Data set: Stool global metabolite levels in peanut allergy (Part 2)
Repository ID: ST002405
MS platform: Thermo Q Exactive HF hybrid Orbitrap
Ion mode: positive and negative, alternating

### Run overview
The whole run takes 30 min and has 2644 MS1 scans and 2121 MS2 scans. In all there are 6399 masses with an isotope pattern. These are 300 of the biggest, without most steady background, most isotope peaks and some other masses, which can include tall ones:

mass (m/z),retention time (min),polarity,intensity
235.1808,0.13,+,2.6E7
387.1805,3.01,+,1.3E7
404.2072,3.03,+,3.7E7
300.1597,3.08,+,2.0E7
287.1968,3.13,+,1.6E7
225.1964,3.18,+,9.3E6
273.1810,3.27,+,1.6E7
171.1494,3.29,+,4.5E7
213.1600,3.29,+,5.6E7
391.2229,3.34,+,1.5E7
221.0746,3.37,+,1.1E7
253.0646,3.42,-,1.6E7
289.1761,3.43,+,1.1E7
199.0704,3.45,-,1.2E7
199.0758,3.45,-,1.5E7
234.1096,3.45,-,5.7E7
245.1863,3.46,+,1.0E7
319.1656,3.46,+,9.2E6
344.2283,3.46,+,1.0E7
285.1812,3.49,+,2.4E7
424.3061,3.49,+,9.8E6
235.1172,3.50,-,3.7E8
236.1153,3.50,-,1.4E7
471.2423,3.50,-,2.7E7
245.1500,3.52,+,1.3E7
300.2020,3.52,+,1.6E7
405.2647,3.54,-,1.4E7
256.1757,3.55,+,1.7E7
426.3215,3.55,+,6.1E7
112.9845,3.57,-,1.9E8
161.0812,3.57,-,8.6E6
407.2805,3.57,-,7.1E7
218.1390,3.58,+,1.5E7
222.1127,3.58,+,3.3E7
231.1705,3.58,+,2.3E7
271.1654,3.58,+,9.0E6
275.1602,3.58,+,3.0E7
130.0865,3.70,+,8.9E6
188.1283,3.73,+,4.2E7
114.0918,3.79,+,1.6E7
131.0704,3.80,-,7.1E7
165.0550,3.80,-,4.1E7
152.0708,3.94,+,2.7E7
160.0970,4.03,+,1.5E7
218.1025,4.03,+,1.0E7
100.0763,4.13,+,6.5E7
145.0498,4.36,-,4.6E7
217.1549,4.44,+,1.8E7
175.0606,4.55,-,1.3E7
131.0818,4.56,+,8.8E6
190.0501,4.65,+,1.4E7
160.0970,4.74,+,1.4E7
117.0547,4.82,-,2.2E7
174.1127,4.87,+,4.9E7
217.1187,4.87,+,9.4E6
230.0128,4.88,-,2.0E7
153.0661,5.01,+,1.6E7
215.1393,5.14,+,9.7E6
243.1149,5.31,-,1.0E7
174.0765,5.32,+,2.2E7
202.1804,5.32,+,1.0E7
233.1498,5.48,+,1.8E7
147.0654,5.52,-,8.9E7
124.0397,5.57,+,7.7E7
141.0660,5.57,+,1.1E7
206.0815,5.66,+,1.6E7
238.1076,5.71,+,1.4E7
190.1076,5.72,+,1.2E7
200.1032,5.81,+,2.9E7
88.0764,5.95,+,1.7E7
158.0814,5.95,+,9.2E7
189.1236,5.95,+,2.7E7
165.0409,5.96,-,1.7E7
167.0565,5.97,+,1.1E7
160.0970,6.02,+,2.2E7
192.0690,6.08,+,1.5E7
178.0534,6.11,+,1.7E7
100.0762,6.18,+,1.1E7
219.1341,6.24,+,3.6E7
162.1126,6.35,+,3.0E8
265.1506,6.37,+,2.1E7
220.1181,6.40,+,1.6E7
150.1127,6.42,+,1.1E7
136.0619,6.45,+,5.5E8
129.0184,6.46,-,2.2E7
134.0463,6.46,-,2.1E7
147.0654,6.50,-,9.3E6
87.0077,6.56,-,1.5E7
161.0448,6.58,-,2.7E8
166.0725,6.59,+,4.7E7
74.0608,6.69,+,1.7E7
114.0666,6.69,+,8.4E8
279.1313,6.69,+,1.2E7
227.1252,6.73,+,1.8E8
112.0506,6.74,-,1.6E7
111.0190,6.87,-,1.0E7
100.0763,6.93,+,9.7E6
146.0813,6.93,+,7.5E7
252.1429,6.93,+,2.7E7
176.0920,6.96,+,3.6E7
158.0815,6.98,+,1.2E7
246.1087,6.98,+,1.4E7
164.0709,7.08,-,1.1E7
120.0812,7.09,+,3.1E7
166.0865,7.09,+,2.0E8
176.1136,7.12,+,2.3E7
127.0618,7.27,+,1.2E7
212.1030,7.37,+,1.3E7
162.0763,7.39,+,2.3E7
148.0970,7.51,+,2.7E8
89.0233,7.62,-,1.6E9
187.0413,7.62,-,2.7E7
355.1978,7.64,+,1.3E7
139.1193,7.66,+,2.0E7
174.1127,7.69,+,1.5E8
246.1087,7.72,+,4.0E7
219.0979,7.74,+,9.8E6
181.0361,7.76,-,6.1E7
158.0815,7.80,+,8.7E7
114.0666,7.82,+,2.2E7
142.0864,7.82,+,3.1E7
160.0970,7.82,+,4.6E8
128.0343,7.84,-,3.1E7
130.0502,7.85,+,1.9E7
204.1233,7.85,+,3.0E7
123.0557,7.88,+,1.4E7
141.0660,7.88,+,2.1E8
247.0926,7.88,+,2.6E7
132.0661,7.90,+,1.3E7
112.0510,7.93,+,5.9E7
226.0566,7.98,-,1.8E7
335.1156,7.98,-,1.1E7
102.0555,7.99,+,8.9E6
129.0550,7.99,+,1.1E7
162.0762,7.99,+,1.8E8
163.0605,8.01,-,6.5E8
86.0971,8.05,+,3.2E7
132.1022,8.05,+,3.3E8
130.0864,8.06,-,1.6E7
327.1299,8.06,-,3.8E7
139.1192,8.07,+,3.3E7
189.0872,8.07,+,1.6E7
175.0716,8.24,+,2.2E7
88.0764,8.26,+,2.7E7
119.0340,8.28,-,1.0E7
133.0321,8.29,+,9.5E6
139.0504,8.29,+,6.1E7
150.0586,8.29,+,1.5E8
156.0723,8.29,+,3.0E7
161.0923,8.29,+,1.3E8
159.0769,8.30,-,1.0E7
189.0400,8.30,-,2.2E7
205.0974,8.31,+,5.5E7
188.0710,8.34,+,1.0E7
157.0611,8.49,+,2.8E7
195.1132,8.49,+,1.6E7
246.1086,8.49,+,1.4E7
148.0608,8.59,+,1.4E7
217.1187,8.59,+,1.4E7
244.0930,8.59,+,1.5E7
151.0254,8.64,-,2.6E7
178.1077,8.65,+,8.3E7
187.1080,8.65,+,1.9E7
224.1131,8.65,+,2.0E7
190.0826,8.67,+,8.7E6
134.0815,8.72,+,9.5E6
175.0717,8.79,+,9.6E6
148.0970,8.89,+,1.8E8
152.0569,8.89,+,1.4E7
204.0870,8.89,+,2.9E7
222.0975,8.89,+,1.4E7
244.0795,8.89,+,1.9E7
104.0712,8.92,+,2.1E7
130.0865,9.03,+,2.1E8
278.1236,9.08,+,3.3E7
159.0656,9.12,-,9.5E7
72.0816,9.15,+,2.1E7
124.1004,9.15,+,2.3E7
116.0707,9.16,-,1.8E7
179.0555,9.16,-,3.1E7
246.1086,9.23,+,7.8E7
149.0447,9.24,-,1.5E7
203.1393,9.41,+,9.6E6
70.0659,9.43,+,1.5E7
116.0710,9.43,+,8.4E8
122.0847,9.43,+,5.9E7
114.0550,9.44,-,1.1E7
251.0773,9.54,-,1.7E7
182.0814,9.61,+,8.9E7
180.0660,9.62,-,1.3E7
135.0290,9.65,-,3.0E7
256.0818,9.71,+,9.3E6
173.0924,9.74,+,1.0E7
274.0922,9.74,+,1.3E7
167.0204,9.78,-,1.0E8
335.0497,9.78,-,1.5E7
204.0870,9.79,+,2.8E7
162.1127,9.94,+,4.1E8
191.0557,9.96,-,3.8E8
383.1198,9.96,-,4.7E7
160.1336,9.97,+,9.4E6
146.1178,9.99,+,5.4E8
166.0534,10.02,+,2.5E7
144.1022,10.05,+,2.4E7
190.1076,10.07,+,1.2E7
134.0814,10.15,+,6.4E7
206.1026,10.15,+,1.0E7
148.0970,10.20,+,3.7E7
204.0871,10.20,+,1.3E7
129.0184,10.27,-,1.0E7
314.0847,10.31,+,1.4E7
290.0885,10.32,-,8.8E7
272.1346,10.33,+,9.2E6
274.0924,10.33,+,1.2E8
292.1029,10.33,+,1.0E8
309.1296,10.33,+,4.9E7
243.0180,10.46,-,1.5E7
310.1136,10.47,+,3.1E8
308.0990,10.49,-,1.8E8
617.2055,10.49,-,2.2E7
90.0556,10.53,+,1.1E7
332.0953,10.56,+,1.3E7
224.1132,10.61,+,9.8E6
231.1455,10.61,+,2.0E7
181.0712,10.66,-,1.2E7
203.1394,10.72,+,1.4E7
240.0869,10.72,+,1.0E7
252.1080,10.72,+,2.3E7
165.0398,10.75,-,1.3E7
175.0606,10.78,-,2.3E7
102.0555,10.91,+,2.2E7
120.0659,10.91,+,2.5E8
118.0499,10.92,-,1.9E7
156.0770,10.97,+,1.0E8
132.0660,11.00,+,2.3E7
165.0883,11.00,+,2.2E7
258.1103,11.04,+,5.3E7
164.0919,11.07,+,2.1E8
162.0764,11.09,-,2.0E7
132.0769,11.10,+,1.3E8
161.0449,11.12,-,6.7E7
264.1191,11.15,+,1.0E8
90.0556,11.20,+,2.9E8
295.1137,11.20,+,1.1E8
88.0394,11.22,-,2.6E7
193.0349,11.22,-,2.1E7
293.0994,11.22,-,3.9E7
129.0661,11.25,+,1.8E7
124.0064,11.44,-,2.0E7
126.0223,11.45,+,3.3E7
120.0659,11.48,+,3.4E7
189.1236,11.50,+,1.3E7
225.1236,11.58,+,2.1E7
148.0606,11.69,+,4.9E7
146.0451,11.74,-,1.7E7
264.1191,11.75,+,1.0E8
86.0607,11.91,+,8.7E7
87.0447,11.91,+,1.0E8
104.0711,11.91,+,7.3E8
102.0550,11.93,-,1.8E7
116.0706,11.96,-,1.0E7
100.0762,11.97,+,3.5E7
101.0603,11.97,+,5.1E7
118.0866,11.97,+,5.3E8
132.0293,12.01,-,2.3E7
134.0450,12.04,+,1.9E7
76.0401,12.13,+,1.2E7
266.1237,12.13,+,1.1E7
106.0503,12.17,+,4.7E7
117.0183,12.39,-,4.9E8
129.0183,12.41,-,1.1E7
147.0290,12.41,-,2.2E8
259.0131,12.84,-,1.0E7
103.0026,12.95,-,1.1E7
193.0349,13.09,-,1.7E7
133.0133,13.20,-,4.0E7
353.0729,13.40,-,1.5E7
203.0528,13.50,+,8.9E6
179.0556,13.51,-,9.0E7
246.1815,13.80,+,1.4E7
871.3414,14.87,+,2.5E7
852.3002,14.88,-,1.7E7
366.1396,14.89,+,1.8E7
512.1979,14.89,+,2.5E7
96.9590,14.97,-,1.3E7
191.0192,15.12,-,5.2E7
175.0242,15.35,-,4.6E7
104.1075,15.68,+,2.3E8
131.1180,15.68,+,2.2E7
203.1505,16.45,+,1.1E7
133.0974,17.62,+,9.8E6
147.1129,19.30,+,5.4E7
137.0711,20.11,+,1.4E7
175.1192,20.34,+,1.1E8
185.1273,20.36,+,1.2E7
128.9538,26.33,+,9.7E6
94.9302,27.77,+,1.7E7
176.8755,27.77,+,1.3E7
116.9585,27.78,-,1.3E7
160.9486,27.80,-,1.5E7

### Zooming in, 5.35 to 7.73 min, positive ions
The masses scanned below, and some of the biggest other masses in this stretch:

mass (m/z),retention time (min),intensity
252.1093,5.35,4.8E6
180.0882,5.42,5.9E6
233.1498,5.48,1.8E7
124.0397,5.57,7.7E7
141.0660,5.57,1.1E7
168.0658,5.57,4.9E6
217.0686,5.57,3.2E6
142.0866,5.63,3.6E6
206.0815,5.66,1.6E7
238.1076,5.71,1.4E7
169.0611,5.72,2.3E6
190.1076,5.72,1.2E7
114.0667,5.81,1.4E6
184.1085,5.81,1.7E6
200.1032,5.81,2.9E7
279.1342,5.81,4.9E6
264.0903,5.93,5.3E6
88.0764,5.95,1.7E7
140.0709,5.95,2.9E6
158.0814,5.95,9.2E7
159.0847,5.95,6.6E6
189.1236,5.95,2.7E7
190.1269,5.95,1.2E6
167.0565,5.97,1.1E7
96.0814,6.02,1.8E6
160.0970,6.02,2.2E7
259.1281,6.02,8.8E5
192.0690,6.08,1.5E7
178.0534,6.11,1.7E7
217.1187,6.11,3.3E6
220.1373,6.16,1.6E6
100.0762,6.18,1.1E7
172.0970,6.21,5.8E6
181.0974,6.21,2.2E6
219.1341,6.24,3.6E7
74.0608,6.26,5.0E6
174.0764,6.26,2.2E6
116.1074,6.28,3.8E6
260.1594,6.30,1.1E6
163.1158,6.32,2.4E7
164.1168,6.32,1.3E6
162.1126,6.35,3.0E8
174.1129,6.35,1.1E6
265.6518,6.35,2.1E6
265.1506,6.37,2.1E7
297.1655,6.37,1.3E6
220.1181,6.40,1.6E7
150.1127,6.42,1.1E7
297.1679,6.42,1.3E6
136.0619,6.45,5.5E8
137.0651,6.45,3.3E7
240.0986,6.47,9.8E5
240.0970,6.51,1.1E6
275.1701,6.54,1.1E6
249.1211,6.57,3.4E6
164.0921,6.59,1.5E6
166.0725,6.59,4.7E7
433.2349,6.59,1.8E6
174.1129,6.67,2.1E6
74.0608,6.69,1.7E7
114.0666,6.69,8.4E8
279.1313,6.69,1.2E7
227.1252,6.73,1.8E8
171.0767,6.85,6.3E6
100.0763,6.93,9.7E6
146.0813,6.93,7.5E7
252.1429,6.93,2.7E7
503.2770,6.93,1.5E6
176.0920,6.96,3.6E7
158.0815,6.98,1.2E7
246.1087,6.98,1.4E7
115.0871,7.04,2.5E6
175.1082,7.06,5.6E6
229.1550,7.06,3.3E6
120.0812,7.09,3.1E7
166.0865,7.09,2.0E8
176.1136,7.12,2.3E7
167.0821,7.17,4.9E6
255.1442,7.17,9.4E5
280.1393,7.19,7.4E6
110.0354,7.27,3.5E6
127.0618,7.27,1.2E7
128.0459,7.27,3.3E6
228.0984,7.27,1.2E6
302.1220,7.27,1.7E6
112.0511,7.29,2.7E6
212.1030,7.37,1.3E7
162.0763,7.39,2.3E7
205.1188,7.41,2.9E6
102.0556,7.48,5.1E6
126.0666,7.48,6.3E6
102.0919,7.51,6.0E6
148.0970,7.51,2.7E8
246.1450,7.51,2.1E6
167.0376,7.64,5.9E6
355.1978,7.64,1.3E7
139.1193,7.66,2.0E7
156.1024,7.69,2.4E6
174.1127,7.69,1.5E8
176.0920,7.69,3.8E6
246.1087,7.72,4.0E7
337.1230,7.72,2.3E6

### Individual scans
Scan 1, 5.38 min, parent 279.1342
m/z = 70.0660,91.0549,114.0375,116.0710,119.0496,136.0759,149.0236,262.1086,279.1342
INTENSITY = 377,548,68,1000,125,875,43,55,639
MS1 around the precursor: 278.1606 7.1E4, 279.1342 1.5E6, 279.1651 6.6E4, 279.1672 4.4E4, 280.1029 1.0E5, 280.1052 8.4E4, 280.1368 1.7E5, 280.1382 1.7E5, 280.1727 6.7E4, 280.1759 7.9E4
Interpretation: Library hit: tyrosyl-proline; C14H18N2O4; [M+H]+; NC(Cc1ccc(O)cc1)C(=O)N1CCCC1C(=O)O.
Annotated peaks:
  279.1342 C14H19N2O4+ precursor
  262.1086 C14H16NO4+
  136.0759 C8H10NO+ tyrosine immonium
  119.0496 C8H7O+
  116.0710 C5H10NO2+ (piece *N1CCCC1C(=O)O)
  91.0549 C7H7+ benzyl/tropylium
  70.0660 C4H8N+ pyrrolinium (proline/pyrrolidine immonium)

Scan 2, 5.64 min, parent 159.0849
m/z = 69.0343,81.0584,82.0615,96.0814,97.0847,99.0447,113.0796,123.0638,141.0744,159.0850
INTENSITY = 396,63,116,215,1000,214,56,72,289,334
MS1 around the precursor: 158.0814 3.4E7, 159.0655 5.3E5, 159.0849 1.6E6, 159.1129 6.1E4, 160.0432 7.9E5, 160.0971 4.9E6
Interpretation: Best ion formula, uncertain: C7H12NO3+. The selected precursor is its M+1 isotope peak.

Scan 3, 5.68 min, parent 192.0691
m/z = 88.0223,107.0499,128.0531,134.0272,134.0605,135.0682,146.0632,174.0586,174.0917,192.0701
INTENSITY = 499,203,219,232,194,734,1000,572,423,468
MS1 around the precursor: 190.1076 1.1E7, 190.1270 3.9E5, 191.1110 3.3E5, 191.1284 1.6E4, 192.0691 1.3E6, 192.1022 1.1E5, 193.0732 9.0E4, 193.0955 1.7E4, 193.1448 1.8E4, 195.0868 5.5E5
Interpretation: Likely CC(=O)CNC(CCS)C(=O)O (C7H13NO3S, [M+H]+). Estimated probability 0.70. Likely class: Carboxylic acids and derivatives.
Chance of each structure for C7H13NO3S [M+H]+:
  CC(=O)CNC(CCS)C(=O)O, p=0.70
  CC(C=O)NC(CCS)C(=O)O, p=0.08
  other, p=0.22
Annotated peaks:
  192.0701 C7H14NO3S+ precursor
  174.0586 C7H12NO2S+
  146.0632 C6H12NOS+
  134.0272 C4H8NO2S+ (piece *NC(CCS)C(=O)O)
  128.0531 C6H10NS+
  107.0499 C7H7O+
  88.0223 C3H6NS+

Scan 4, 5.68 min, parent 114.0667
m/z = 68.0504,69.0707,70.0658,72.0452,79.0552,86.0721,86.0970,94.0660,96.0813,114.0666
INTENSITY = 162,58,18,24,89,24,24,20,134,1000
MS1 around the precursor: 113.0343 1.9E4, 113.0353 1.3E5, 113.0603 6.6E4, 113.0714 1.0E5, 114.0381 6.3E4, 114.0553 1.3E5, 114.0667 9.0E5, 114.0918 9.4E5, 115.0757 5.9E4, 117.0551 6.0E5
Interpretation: Best ion formula, uncertain: C4H8N3O+. This spectrum alone may not be enough to confirm it. The spectrum may be mixed.

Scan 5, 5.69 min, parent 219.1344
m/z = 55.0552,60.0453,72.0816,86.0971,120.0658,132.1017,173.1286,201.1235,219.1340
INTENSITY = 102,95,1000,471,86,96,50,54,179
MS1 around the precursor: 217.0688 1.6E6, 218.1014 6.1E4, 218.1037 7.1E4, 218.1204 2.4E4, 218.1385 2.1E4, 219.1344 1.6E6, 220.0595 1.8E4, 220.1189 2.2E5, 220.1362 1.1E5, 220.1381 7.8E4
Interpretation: Ion C9H19N2O4+, likely [M+H]+ of C9H18N2O4; structure open. Estimated probability 0.96. Likely class: Carboxylic acids and derivatives.
Chance of each structure for C9H18N2O4 [M+H]+:
  isoleucylserine, CCC(C)C(N)C(=O)NC(CO)C(=O)O, p=0.26
  Leu-Ser, CC(C)CC(N)C(=O)NC(CO)C(=O)O, p=0.06
  other, p=0.68
Annotated peaks:
  219.1340 C9H19N2O4+ precursor
  201.1235 C9H17N2O3+
  173.1286 C8H17N2O2+
  132.1017 C6H14NO2+
  120.0658 C4H10NO3+
  86.0971 C5H12N+
  72.0816 C4H10N+
  60.0453 C2H6NO+
  55.0552 C4H7+

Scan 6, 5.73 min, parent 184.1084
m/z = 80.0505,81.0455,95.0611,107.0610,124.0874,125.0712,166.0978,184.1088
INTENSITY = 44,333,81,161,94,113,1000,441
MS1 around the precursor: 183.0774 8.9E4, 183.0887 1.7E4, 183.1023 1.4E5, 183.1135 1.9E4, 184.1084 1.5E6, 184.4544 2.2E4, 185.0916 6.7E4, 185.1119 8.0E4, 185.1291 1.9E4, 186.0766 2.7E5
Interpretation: Ion C8H14N3O2+, likely [M+H]+ of C8H13N3O2; structure open. Estimated probability 0.99.
Chance of each structure for C8H13N3O2 [M+H]+:
  N-[(2S)-1-hydroxy-3-(1H-imidazol-5-yl)propan-2-yl]acetamide, CC(=O)NC(CO)Cc1c[nH]cn1 (in silico), p=0.21
  other, p=0.79
Annotated peaks:
  184.1088 C8H14N3O2+ precursor
  166.0978 C8H12N3O+
  125.0712 C6H9N2O+
  124.0874 C6H10N3+
  107.0610 C6H7N2+
  95.0611 C5H7N2+
  81.0455 C4H5N2+
  80.0505 C5H6N+

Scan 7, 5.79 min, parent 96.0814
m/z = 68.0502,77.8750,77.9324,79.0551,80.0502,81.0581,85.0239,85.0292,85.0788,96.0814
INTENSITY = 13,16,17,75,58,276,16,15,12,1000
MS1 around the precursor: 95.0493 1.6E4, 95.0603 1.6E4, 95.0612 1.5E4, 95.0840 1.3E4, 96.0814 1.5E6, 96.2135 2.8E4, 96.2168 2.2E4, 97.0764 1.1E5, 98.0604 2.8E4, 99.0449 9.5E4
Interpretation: Ion C6H10N+, likely [M+H]+ of C6H9N; structure open. Estimated probability 0.93.
Chance of each structure for C6H9N [M+H]+:
  2,5-Dimethyl-1H-pyrrole, Cc1ccc(C)[nH]1, p=0.47
  2,4-dimethyl-1H-pyrrole, Cc1c[nH]c(C)c1, p=0.06
  2,3-dimethyl-1H-pyrrole, Cc1cc[nH]c1C, p=0.05
  3,4-dimethyl-1H-pyrrole, Cc1c[nH]cc1C, p=0.03
  other, p=0.39
Annotated peaks:
  96.0814 C6H10N+ precursor
  80.0502 C5H6N+
  79.0551 C6H7+
  68.0502 C4H6N+

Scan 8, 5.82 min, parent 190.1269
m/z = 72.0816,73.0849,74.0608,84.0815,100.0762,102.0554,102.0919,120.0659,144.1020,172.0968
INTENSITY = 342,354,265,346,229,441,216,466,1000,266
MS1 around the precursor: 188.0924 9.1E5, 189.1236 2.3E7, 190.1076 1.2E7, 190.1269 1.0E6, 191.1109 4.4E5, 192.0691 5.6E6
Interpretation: Small ions: 102.0919 C5H12NO+, 100.0762 C5H10NO+, 84.0815 C5H10N+, 74.0608 C3H8NO+, 72.0816 C4H10N+. Commonly read as 84.0815 (lysine or pipecolate immonium), though other structures fit. The spectrum may be mixed.

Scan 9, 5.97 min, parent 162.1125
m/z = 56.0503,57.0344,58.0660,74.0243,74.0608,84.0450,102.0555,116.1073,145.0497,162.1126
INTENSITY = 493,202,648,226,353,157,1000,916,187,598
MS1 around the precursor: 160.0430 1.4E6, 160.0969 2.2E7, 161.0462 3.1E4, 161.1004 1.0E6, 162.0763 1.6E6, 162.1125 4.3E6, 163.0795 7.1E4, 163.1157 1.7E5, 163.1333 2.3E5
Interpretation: Composition C7H16NO3+; not identified further. Estimated probability 1.00. Likely class: Carboxylic acids and derivatives.
Annotated peaks:
  162.1126 C7H16NO3+ precursor
  116.1073 C6H14NO+
  102.0555 C4H8NO2+
  84.0450 C4H6NO+
  74.0608 C3H8NO+
  74.0243 C2H4NO2+
  58.0660 C3H8N+
  57.0344 C3H5O+
  56.0503 C3H6N+

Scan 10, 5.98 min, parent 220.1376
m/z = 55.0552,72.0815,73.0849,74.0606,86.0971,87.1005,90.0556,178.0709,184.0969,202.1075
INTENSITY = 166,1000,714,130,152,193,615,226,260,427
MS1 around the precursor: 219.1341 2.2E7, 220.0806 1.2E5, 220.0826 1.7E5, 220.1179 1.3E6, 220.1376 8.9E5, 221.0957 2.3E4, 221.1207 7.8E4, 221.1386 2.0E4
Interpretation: Tentatively Leu-Ser, CC(C)CC(N)C(=O)NC(CO)C(=O)O or a related isomer (C9H18N2O4, [M+H]+). Estimated probability 0.51. Likely class: Carboxylic acids and derivatives. The selected precursor is its M+1 isotope peak. The spectrum may be mixed.

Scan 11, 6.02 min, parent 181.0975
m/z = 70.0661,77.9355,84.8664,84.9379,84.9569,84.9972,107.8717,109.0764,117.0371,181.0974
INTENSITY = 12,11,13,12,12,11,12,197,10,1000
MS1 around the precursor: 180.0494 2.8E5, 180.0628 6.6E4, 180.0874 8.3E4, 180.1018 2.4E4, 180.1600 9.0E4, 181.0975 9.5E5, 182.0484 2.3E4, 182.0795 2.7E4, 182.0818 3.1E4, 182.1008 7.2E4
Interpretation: Best ion formula, uncertain: C9H13N2O2+. Estimated probability 0.77.
Annotated peaks:
  181.0974 C9H13N2O2+ precursor
  109.0764 C6H9N2+
  70.0661 C4H8N+

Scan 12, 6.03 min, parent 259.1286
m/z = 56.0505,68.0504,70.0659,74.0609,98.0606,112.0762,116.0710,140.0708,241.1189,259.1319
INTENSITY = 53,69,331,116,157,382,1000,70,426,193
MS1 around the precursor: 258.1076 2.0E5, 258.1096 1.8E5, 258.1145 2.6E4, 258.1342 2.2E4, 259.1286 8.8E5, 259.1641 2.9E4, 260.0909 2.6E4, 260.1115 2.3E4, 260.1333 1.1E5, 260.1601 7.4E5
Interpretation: Ion C11H19N2O5+, likely [M+H]+ of C11H18N2O5; structure open. Estimated probability 0.99.
Annotated peaks:
  259.1319 C11H19N2O5+ precursor
  241.1189 C11H17N2O4+
  140.0708 C7H10NO2+
  116.0710 C5H10NO2+
  112.0762 C6H10NO+
  98.0606 C5H8NO+
  74.0609 C3H8NO+
  70.0659 C4H8N+
  68.0504 C4H6N+
  56.0505 C3H6N+

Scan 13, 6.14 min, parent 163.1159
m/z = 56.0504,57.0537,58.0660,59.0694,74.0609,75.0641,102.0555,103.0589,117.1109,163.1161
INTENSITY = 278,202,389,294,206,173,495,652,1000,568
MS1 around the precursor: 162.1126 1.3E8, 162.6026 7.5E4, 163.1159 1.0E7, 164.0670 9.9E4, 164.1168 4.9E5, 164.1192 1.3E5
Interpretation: Composition C7H16NO3+; not identified further. The selected precursor is its M+1 isotope peak.

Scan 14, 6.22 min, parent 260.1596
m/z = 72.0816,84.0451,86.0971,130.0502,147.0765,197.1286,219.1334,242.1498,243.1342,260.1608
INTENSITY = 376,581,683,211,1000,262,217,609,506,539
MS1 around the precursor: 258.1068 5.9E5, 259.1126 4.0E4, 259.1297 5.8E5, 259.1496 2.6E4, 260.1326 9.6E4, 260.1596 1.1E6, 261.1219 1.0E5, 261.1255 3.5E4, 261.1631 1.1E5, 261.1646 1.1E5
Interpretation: Ion C11H22N3O4+, likely [M+H]+ of C11H21N3O4; structure open. Estimated probability 0.99. Likely class: Carboxylic acids and derivatives.
Chance of each structure for C11H21N3O4 [M+H]+:
  Gln-Ile, CCC(C)C(NC(=O)C(N)CCC(N)=O)C(=O)O, p=0.06
  Gln-Leu, CC(C)CC(NC(=O)C(N)CCC(N)=O)C(=O)O, p=0.05
  other, p=0.89
Annotated peaks:
  260.1608 C11H22N3O4+ precursor
  243.1342 C11H19N2O4+
  242.1498 C11H20N3O3+
  219.1334 C9H19N2O4+
  197.1286 C10H17N2O2+
  147.0765 C5H11N2O3+
  130.0502 C5H8NO3+
  86.0971 C5H12N+
  84.0451 C4H6NO+
  72.0816 C4H10N+

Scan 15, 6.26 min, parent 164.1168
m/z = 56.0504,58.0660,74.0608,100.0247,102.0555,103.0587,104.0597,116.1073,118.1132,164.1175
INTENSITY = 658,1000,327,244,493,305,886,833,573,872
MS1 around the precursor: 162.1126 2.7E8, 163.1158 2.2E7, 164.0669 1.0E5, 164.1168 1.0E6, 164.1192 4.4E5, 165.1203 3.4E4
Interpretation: Small ions: 116.1073 C6H14NO+, 58.0660 C3H8N+, 56.0504 C3H6N+.

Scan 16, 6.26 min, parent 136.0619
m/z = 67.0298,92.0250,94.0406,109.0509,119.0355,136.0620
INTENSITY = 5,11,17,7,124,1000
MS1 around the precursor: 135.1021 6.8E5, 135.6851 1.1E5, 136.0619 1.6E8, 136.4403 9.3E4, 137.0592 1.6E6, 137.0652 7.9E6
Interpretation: Level 2: Adenine | C5H5N5 | [M+H]+ | Nc1ncnc2[nH]cnc12. Class: Organoheterocyclic compounds / Imidazopyrimidines.
Annotated peaks:
  136.0620 C5H6N5+ precursor
  119.0355 C5H3N4+
  109.0509 C4H5N4+
  94.0406 C4H4N3+
  92.0250 C4H2N3+
  67.0298 C3H3N2+

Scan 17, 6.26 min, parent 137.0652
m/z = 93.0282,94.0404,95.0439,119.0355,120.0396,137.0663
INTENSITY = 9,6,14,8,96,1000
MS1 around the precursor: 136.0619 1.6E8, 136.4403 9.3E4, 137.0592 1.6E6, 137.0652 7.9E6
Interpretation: Composition C5H6N5+; not identified further. The selected precursor is its M+1 isotope peak.

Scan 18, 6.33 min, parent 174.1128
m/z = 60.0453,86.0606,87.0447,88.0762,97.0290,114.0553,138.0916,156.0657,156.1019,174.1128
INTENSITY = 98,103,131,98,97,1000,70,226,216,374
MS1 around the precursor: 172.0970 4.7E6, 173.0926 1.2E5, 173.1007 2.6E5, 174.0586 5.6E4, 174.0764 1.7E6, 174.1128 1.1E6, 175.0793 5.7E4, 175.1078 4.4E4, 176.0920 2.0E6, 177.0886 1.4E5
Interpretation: Ion C8H16NO3+, likely [M+H]+ of C8H15NO3; structure open. Estimated probability 0.82. The spectrum may be mixed.
Chance of each structure for C8H15NO3 [M+H]+:
  5-oxo-4-(propan-2-ylamino)pentanoic acid, CC(C)NC(C=O)CCC(=O)O, p=0.25
  other, p=0.75
Annotated peaks:
  174.1128 C8H16NO3+ precursor
  156.1019 C8H14NO2+
  138.0916 C8H12NO+
  114.0553 C5H8NO2+
  97.0290 C5H5O2+
  88.0762 C4H10NO+
  87.0447 C4H7O2+
  86.0606 C4H8NO+
  60.0453 C2H6NO+

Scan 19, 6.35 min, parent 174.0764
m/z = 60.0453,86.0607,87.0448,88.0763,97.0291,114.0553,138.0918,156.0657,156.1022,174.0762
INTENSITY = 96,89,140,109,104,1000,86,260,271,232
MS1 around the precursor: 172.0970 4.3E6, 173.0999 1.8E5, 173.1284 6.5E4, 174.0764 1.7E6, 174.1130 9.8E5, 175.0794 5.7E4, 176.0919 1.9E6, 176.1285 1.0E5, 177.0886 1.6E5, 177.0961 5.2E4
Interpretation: Composition C7H12NO4+; not identified further. Estimated probability 0.99.
Annotated peaks:
  174.0762 C7H12NO4+ precursor
  156.0657 C7H10NO3+
  114.0553 C5H8NO2+
  97.0291 C5H5O2+
  88.0763 C4H10NO+
  87.0448 C4H7O2+
  86.0607 C4H8NO+
  60.0453 C2H6NO+

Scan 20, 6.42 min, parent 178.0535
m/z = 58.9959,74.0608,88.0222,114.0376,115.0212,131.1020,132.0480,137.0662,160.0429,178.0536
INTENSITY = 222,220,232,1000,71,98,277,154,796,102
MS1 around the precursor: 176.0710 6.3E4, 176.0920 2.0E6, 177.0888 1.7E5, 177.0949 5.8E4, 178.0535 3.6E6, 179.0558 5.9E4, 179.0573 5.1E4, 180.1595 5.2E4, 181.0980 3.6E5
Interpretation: Ion C6H12NO3S+, likely [M+H]+ of C6H11NO3S; structure open. Estimated probability 0.91. Likely class: Carboxylic acids and derivatives.
Chance of each structure for C6H11NO3S [M+H]+:
  2-(2-hydroxyethyl)-1,3-thiazolidine-4-carboxylic acid, O=C(O)C1CSC(CCO)N1, p=0.19
  CC(O)C1NC(C(=O)O)CS1 (in silico), p=0.11
  other, p=0.70
Annotated peaks:
  178.0536 C6H12NO3S+ precursor
  160.0429 C6H10NO2S+
  132.0480 C5H10NOS+
  115.0212 C5H7OS+
  114.0376 C5H8NS+
  88.0222 C3H6NS+
  74.0608 C3H8NO+
  58.9959 C2H3S+

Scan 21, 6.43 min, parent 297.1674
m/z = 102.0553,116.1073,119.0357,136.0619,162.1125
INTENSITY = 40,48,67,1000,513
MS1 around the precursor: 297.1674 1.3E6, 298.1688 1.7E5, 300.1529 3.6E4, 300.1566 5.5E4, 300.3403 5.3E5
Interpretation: No annotation.

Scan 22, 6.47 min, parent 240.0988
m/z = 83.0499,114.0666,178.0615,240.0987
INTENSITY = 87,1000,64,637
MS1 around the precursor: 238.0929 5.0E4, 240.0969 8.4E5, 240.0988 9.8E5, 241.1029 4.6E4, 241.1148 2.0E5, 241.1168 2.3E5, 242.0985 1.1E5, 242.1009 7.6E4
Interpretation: Small ions: 83.0499 C5H7O+. Candidate ion formulas, none certain: C10H14N3O4+, score 0.46.

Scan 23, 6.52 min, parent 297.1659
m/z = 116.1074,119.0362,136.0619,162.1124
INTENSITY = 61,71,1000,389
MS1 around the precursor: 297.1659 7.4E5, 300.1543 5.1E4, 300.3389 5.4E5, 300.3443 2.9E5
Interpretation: Best ion formula, uncertain: C11H25N2O7+. This ion alone may not settle the call.

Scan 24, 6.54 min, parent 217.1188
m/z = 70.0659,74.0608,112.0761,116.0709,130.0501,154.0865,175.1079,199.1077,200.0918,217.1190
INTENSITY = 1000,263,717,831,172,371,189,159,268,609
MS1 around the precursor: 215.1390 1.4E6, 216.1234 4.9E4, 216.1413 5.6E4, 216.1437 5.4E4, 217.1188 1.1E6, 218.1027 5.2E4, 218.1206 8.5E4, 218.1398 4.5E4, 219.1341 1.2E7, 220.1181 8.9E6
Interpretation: Composition C9H17N2O4+; not identified further. This ion alone may not settle the call. Estimated probability 0.95.
Annotated peaks:
  217.1190 C9H17N2O4+ precursor
  200.0918 C9H14NO4+
  199.1077 C9H15N2O3+
  175.1079 C7H15N2O3+
  154.0865 C8H12NO2+
  130.0501 C5H8NO3+
  116.0709 C5H10NO2+
  112.0761 C6H10NO+
  74.0608 C3H8NO+
  70.0659 C4H8N+

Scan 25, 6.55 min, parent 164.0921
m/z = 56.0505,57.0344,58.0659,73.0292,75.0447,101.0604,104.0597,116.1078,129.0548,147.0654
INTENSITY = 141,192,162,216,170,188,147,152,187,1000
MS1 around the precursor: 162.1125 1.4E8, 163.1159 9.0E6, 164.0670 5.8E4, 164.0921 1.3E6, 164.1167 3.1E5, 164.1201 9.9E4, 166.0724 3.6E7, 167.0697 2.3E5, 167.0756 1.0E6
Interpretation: Composition C6H14NO4+; not identified further. Estimated probability 0.99.
Annotated peaks:
  147.0654 C6H11O4+
  129.0548 C6H9O3+
  101.0604 C5H9O2+
  75.0447 C3H7O2+
  73.0292 C3H5O2+
  57.0344 C3H5O+

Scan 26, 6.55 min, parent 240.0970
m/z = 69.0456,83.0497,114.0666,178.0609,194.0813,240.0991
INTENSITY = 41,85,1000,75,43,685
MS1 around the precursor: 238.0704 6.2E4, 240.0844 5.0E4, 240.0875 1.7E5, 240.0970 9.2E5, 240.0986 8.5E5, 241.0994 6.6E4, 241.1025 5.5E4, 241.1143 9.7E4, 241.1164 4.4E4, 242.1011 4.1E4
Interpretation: Small ions: 83.0497 C5H7O+. Candidate ion formulas, none certain: C10H14N3O4+, score 0.29. The spectrum may be mixed.

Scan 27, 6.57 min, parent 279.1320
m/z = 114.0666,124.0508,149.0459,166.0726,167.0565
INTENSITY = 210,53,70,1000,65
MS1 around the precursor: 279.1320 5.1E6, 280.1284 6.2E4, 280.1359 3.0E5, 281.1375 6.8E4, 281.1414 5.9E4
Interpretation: Best ion formula, uncertain: C12H20N2NaO4+. Estimated probability 0.85. Likely class: Carboxylic acids and derivatives. This ion alone may not settle the call.

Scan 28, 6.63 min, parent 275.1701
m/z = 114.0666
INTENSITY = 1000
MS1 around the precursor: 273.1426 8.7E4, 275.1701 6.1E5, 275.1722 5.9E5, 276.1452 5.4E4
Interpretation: Candidate ion formulas, none certain: C11H23N4O4+, score 0.10.

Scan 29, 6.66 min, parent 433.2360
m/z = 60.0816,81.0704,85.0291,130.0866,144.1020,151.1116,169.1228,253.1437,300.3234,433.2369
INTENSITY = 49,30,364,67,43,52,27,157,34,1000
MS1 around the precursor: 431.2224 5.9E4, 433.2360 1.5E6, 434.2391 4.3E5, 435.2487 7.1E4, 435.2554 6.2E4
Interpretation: Ion C20H37N2O6S+, likely [M+H]+ of C20H36N2O6S; structure open. Estimated probability 0.91.
Chance of each structure for C20H36N2O6S [M+H]+:
  CCCCCC=CC(CC(=O)OC(CC(=O)[O-])C[N+](C)(C)C)SCC(N)C(=O)O (in silico), p=0.14
  CCCCCC=CC(CC(=O)OC(CCC(=O)[O-])[N+](C)(C)C)SCC(N)C(=O)O (in silico), p=0.03
  other, p=0.83
Annotated peaks:
  433.2369 C20H37N2O6S+ precursor
  253.1437 C14H21O4+
  169.1228 C10H17O2+
  151.1116 C10H15O+
  144.1020 C7H14NO2+
  130.0866 C6H12NO2+
  85.0291 C4H5O2+
  81.0704 C6H9+
  60.0816 C3H10N+

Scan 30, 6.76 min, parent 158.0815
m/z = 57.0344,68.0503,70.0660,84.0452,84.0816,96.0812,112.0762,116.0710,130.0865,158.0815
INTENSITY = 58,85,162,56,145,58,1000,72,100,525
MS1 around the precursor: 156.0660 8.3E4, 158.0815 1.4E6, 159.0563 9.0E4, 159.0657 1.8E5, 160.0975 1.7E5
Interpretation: Likely N-acetylproline, CC(=O)N1CCCC1C(=O)O (C7H11NO3, [M+H]+). Estimated probability 0.77.
Chance of each structure for C7H11NO3 [M+H]+:
  N-acetylproline, CC(=O)N1CCCC1C(=O)O, p=0.77
  other, p=0.23
Annotated peaks:
  158.0815 C7H12NO3+ precursor
  130.0865 C6H12NO2+
  116.0710 C5H10NO2+
  112.0762 C6H10NO+
  96.0812 C6H10N+
  84.0816 C5H10N+
  84.0452 C4H6NO+
  70.0660 C4H8N+ pyrrolinium (proline/pyrrolidine immonium)
  68.0503 C4H6N+
  57.0344 C3H5O+

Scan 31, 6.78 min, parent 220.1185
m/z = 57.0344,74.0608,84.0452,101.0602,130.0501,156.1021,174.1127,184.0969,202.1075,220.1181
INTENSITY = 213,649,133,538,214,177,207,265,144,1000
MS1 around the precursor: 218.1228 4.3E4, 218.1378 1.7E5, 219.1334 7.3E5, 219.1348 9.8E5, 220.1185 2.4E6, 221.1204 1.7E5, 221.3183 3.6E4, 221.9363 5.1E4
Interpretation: Ion C9H18NO5+, likely [M+H]+ of C9H17NO5; structure open. Estimated probability 0.94.
Annotated peaks:
  220.1181 C9H18NO5+ precursor
  202.1075 C9H16NO4+
  184.0969 C9H14NO3+
  174.1127 C8H16NO3+
  156.1021 C8H14NO2+
  130.0501 C5H8NO3+
  101.0602 C5H9O2+
  84.0452 C4H6NO+
  74.0608 C3H8NO+
  57.0344 C3H5O+

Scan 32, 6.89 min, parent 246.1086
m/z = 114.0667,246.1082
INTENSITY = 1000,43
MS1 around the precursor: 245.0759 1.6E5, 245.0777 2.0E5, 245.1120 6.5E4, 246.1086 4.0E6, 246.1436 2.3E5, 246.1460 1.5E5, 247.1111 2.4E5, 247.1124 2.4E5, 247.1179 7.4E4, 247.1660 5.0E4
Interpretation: Ion C9H16N3O5+, likely [M+H]+ of C9H15N3O5; structure open. Estimated probability 0.87.
Annotated peaks:
  246.1082 C9H16N3O5+ precursor
  114.0667 C4H8N3O+

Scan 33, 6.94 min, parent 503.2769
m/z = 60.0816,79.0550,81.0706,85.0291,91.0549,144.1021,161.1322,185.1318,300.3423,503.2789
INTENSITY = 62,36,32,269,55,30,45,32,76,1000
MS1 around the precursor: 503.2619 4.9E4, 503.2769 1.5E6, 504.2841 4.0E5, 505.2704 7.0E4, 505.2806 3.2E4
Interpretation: Small ions: 161.1322 C12H17+, 91.0549 C7H7+, 85.0291 C4H5O2+, 81.0706 C6H9+, 79.0550 C6H7+, 60.0816 C3H10N+. Commonly read as 91.0549 (benzyl or tropylium), 85.0291 (the acylcarnitine marker), though other structures fit. Candidate ion formulas, none certain: C27H39N2O7+, score 0.11.

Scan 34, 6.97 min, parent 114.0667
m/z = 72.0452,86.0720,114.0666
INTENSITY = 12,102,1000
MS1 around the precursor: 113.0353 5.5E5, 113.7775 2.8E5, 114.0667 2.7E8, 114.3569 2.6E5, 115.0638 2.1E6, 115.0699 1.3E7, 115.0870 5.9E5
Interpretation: Tentatively Creatinine, CN1CC(=O)NC1=N (C4H7N3O, [M+H]+). Estimated probability 0.59.
Chance of each structure for C4H7N3O [M+H]+:
  Creatinine, CN1CC(=O)NC1=N, p=0.59
  other, p=0.41
Annotated peaks:
  114.0666 C4H8N3O+ precursor
  86.0720 C3H8N3+
  72.0452 C3H6NO+

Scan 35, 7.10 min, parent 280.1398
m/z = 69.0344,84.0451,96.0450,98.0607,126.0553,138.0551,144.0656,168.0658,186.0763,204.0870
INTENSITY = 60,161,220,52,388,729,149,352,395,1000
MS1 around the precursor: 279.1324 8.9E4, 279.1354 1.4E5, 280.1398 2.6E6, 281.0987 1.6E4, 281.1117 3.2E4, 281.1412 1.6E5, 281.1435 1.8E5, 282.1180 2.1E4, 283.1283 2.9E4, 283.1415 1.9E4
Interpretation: Ion C11H22NO7+, likely [M+H]+ of C11H21NO7; structure open. Estimated probability 0.99.
Chance of each structure for C11H21NO7 [M+H]+:
  CC(=O)NC1C(OCC(C)O)OC(CO)C(O)C1O (in silico), p=0.13
  CC(=O)NC1C(OC(C)CO)OC(CO)C(O)C1O (in silico), p=0.06
  other, p=0.81
Annotated peaks:
  204.0870 C8H14NO5+
  186.0763 C8H12NO4+
  168.0658 C8H10NO3+
  144.0656 C6H10NO3+
  138.0551 C7H8NO2+
  126.0553 C6H8NO2+
  98.0607 C5H8NO+
  96.0450 C5H6NO+
  84.0451 C4H6NO+
  69.0344 C4H5O+

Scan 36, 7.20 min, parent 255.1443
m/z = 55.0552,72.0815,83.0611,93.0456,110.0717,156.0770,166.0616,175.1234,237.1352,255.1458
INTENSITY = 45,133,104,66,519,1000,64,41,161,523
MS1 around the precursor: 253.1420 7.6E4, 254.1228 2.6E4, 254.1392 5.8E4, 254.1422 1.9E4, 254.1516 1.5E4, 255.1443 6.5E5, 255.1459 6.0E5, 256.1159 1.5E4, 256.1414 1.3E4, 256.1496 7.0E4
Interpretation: Likely valylhistidine, CC(C)C(N)C(=O)NC(Cc1cnc[nH]1)C(=O)O or a close isomer (C11H18N4O3, [M+H]+). Estimated probability 0.73. Likely class: Carboxylic acids and derivatives.
Annotated peaks:
  255.1458 C11H19N4O3+ precursor
  237.1352 C11H17N4O2+
  166.0616 C7H8N3O2+
  156.0770 C6H10N3O2+
  110.0717 C5H8N3+
  93.0456 C5H5N2+
  83.0611 C4H7N2+
  72.0815 C4H10N+
  55.0552 C4H7+

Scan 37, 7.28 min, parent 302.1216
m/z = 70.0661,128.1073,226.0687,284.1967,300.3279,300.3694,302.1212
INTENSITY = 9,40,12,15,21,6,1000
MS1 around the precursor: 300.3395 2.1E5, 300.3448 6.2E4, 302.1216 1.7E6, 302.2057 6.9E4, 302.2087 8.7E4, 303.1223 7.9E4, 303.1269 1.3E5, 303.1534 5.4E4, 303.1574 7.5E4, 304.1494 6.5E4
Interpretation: Ion C11H21NNaO7+, likely [M+Na]+ of C11H21NO7; structure open. Estimated probability 0.92. Likely class: Carboxylic acids and derivatives. This ion alone may not settle the call.
Annotated peaks:
  302.1212 C11H21NNaO7+ precursor
  226.0687 C8H13NNaO5+
  128.1073 C7H14NO+
  70.0661 C4H8N+

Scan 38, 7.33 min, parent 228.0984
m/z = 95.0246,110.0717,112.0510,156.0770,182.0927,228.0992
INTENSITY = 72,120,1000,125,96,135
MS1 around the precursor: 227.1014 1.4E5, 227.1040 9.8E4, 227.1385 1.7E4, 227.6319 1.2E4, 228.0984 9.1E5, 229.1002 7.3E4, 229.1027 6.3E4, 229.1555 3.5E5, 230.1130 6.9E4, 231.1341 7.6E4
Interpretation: Ion C9H14N3O4+, likely [M+H]+ of C9H13N3O4; structure open. Estimated probability 1.00. Likely class: Pyrimidine nucleosides.
Chance of each structure for C9H13N3O4 [M+H]+:
  Deoxycytidine, N=c1ccn(C2CC(O)C(CO)O2)c(O)n1, p=0.39
  Nc1ccn(C2COC(CO)CO2)c(=O)n1, p=0.04
  other, p=0.57
Annotated peaks:
  228.0992 C9H14N3O4+ precursor
  182.0927 C8H12N3O2+
  156.0770 C6H10N3O2+
  112.0510 C4H6N3O+
  110.0717 C5H8N3+
  95.0246 C4H3N2O+

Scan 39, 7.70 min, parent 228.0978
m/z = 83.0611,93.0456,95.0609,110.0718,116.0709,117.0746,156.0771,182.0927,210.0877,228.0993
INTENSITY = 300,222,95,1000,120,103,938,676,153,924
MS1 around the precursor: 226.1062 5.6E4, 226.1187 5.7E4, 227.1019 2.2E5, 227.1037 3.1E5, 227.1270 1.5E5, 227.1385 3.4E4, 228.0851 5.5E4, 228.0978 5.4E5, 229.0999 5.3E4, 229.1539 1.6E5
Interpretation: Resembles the [M+H]+ spectrum of N-Acetylhistidine (CC(=O)NC(Cc1cnc[nH]1)C(=O)O, m/z 198.0873); the precursor differs by +CH2O. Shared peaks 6, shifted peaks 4. Formula C9H13N3O4, [M+H]+. The scaffold is a hypothesis.
Annotated peaks:
  228.0993 C9H14N3O4+ precursor
  210.0877 C9H12N3O3+
  182.0927 C8H12N3O2+
  156.0771 C6H10N3O2+
  110.0718 C5H8N3+
  95.0609 C5H7N2+
  93.0456 C5H5N2+
  83.0611 C4H7N2+

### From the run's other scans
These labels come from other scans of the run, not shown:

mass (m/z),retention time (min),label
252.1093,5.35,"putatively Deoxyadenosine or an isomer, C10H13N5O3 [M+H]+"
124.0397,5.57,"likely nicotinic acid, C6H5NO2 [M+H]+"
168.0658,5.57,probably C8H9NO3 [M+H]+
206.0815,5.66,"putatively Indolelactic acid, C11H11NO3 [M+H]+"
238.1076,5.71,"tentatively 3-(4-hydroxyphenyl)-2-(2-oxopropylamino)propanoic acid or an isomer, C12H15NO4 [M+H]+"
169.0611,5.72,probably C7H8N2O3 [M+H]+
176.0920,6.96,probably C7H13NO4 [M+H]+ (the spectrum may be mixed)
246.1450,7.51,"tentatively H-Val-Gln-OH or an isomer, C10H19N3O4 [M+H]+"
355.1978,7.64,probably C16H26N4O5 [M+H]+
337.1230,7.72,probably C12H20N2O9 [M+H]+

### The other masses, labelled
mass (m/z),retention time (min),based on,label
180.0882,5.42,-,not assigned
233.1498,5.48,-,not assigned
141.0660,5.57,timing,probably [M+NH4]+ of the molecule that gives 124.0397 (likely nicotinic acid)
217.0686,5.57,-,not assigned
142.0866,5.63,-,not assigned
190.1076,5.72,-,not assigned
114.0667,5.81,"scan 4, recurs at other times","tentatively C4H8N3O+ (the spectrum may be mixed) (perhaps background, or a peak's tail)"
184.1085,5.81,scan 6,probably C8H13N3O2 [M+H]+
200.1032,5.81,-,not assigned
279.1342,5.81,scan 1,"putatively tyrosyl-proline, C14H18N2O4 [M+H]+"
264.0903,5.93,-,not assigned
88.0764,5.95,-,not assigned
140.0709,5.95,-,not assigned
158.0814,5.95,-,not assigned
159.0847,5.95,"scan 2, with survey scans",probably an isotope peak of 158.0814
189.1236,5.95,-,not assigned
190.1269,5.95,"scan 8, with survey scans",probably an isotope peak of 189.1236
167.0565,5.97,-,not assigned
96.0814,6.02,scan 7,probably C6H9N [M+H]+
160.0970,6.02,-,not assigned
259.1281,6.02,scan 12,probably C11H18N2O5 [M+H]+
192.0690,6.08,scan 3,"likely CC(=O)CNC(CCS)C(=O)O, C7H13NO3S [M+H]+"
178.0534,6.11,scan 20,probably C6H11NO3S [M+H]+
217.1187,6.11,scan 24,probably C9H17N2O4+
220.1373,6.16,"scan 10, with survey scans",probably an isotope peak of 219.1341
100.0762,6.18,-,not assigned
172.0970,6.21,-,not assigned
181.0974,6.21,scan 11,tentatively C9H13N2O2+
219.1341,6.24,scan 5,probably C9H18N2O4 [M+H]+
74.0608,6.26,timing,probably an in-source fragment of the molecule that gives 162.1126 (C7H16NO3+)
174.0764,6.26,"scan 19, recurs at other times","C7H12NO4+ (perhaps background, or a peak's tail)"
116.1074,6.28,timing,probably an in-source fragment of the molecule that gives 162.1126 (C7H16NO3+)
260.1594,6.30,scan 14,probably C11H21N3O4 [M+H]+
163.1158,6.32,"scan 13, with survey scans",probably an isotope peak of 162.1126
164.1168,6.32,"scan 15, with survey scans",probably an isotope peak of 162.1126
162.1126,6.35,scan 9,C7H16NO3+
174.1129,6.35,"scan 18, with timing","C8H16NO3+, probably an in-source fragment of the molecule that gives 220.1181 (C9H17NO5)"
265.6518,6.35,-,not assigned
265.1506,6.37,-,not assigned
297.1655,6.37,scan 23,tentatively C11H25N2O7+
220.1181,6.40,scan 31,probably C9H17NO5 [M+H]+
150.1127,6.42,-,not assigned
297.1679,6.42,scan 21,not assigned
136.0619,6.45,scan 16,"putatively Adenine, C5H5N5 [M+H]+"
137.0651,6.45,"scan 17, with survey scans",probably an isotope peak of 136.0619
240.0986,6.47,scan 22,not assigned
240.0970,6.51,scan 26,not assigned
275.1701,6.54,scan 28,not assigned
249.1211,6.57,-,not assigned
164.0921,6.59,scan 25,C6H14NO4+
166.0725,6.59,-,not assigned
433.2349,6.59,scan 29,probably C20H36N2O6S [M+H]+
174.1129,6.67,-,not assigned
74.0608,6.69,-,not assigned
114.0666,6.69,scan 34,"tentatively Creatinine, C4H7N3O [M+H]+"
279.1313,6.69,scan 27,tentatively C12H20N2NaO4+
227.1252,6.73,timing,probably [2M+H]+ of the molecule that gives 114.0666 (tentatively Creatinine)
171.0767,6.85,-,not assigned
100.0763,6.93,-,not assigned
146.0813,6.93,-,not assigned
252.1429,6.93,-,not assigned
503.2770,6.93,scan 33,not assigned
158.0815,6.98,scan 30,"likely N-acetylproline, C7H11NO3 [M+H]+"
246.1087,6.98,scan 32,probably C9H15N3O5 [M+H]+
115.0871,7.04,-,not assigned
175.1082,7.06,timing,probably [M+NH4]+ of the molecule that gives 158.0815 (likely N-acetylproline)
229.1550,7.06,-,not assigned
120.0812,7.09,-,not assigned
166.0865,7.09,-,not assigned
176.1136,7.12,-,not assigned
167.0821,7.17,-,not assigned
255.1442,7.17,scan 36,"likely valylhistidine or an isomer, C11H18N4O3 [M+H]+"
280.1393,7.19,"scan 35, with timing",probably [M+H]+ of the molecule that gives 302.1220 (C11H21NO7)
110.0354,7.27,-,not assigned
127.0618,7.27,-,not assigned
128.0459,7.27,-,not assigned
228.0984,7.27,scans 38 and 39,probably C9H13N3O4 [M+H]+
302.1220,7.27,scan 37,probably C11H21NO7 [M+Na]+
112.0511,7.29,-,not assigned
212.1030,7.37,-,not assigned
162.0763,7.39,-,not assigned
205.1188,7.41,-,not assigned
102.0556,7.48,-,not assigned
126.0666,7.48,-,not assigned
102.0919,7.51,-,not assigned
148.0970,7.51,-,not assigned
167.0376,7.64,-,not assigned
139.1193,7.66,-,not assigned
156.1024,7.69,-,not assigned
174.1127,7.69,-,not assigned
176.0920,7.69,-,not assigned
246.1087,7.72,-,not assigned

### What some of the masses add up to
- At 5.57 min, 2 masses probably come from one molecule, likely nicotinic acid (C6H5NO2): 124.0397 [M+H]+ and 141.0660 [M+NH4]+.
- At 6.40 min, 2 masses probably come from one molecule, C9H17NO5: 220.1181 [M+H]+ and 174.1129 fragment.
- At 6.69 min, 2 masses probably come from one molecule, tentatively Creatinine (C4H7N3O): 114.0666 [M+H]+ and 227.1252 [2M+H]+.
- At 6.98 min, 2 masses probably come from one molecule, likely N-acetylproline (C7H11NO3): 158.0815 [M+H]+ and 175.1082 [M+NH4]+.
- At 7.27 min, 2 masses probably come from one molecule, C11H21NO7: 302.1220 [M+Na]+ and 280.1393 [M+H]+.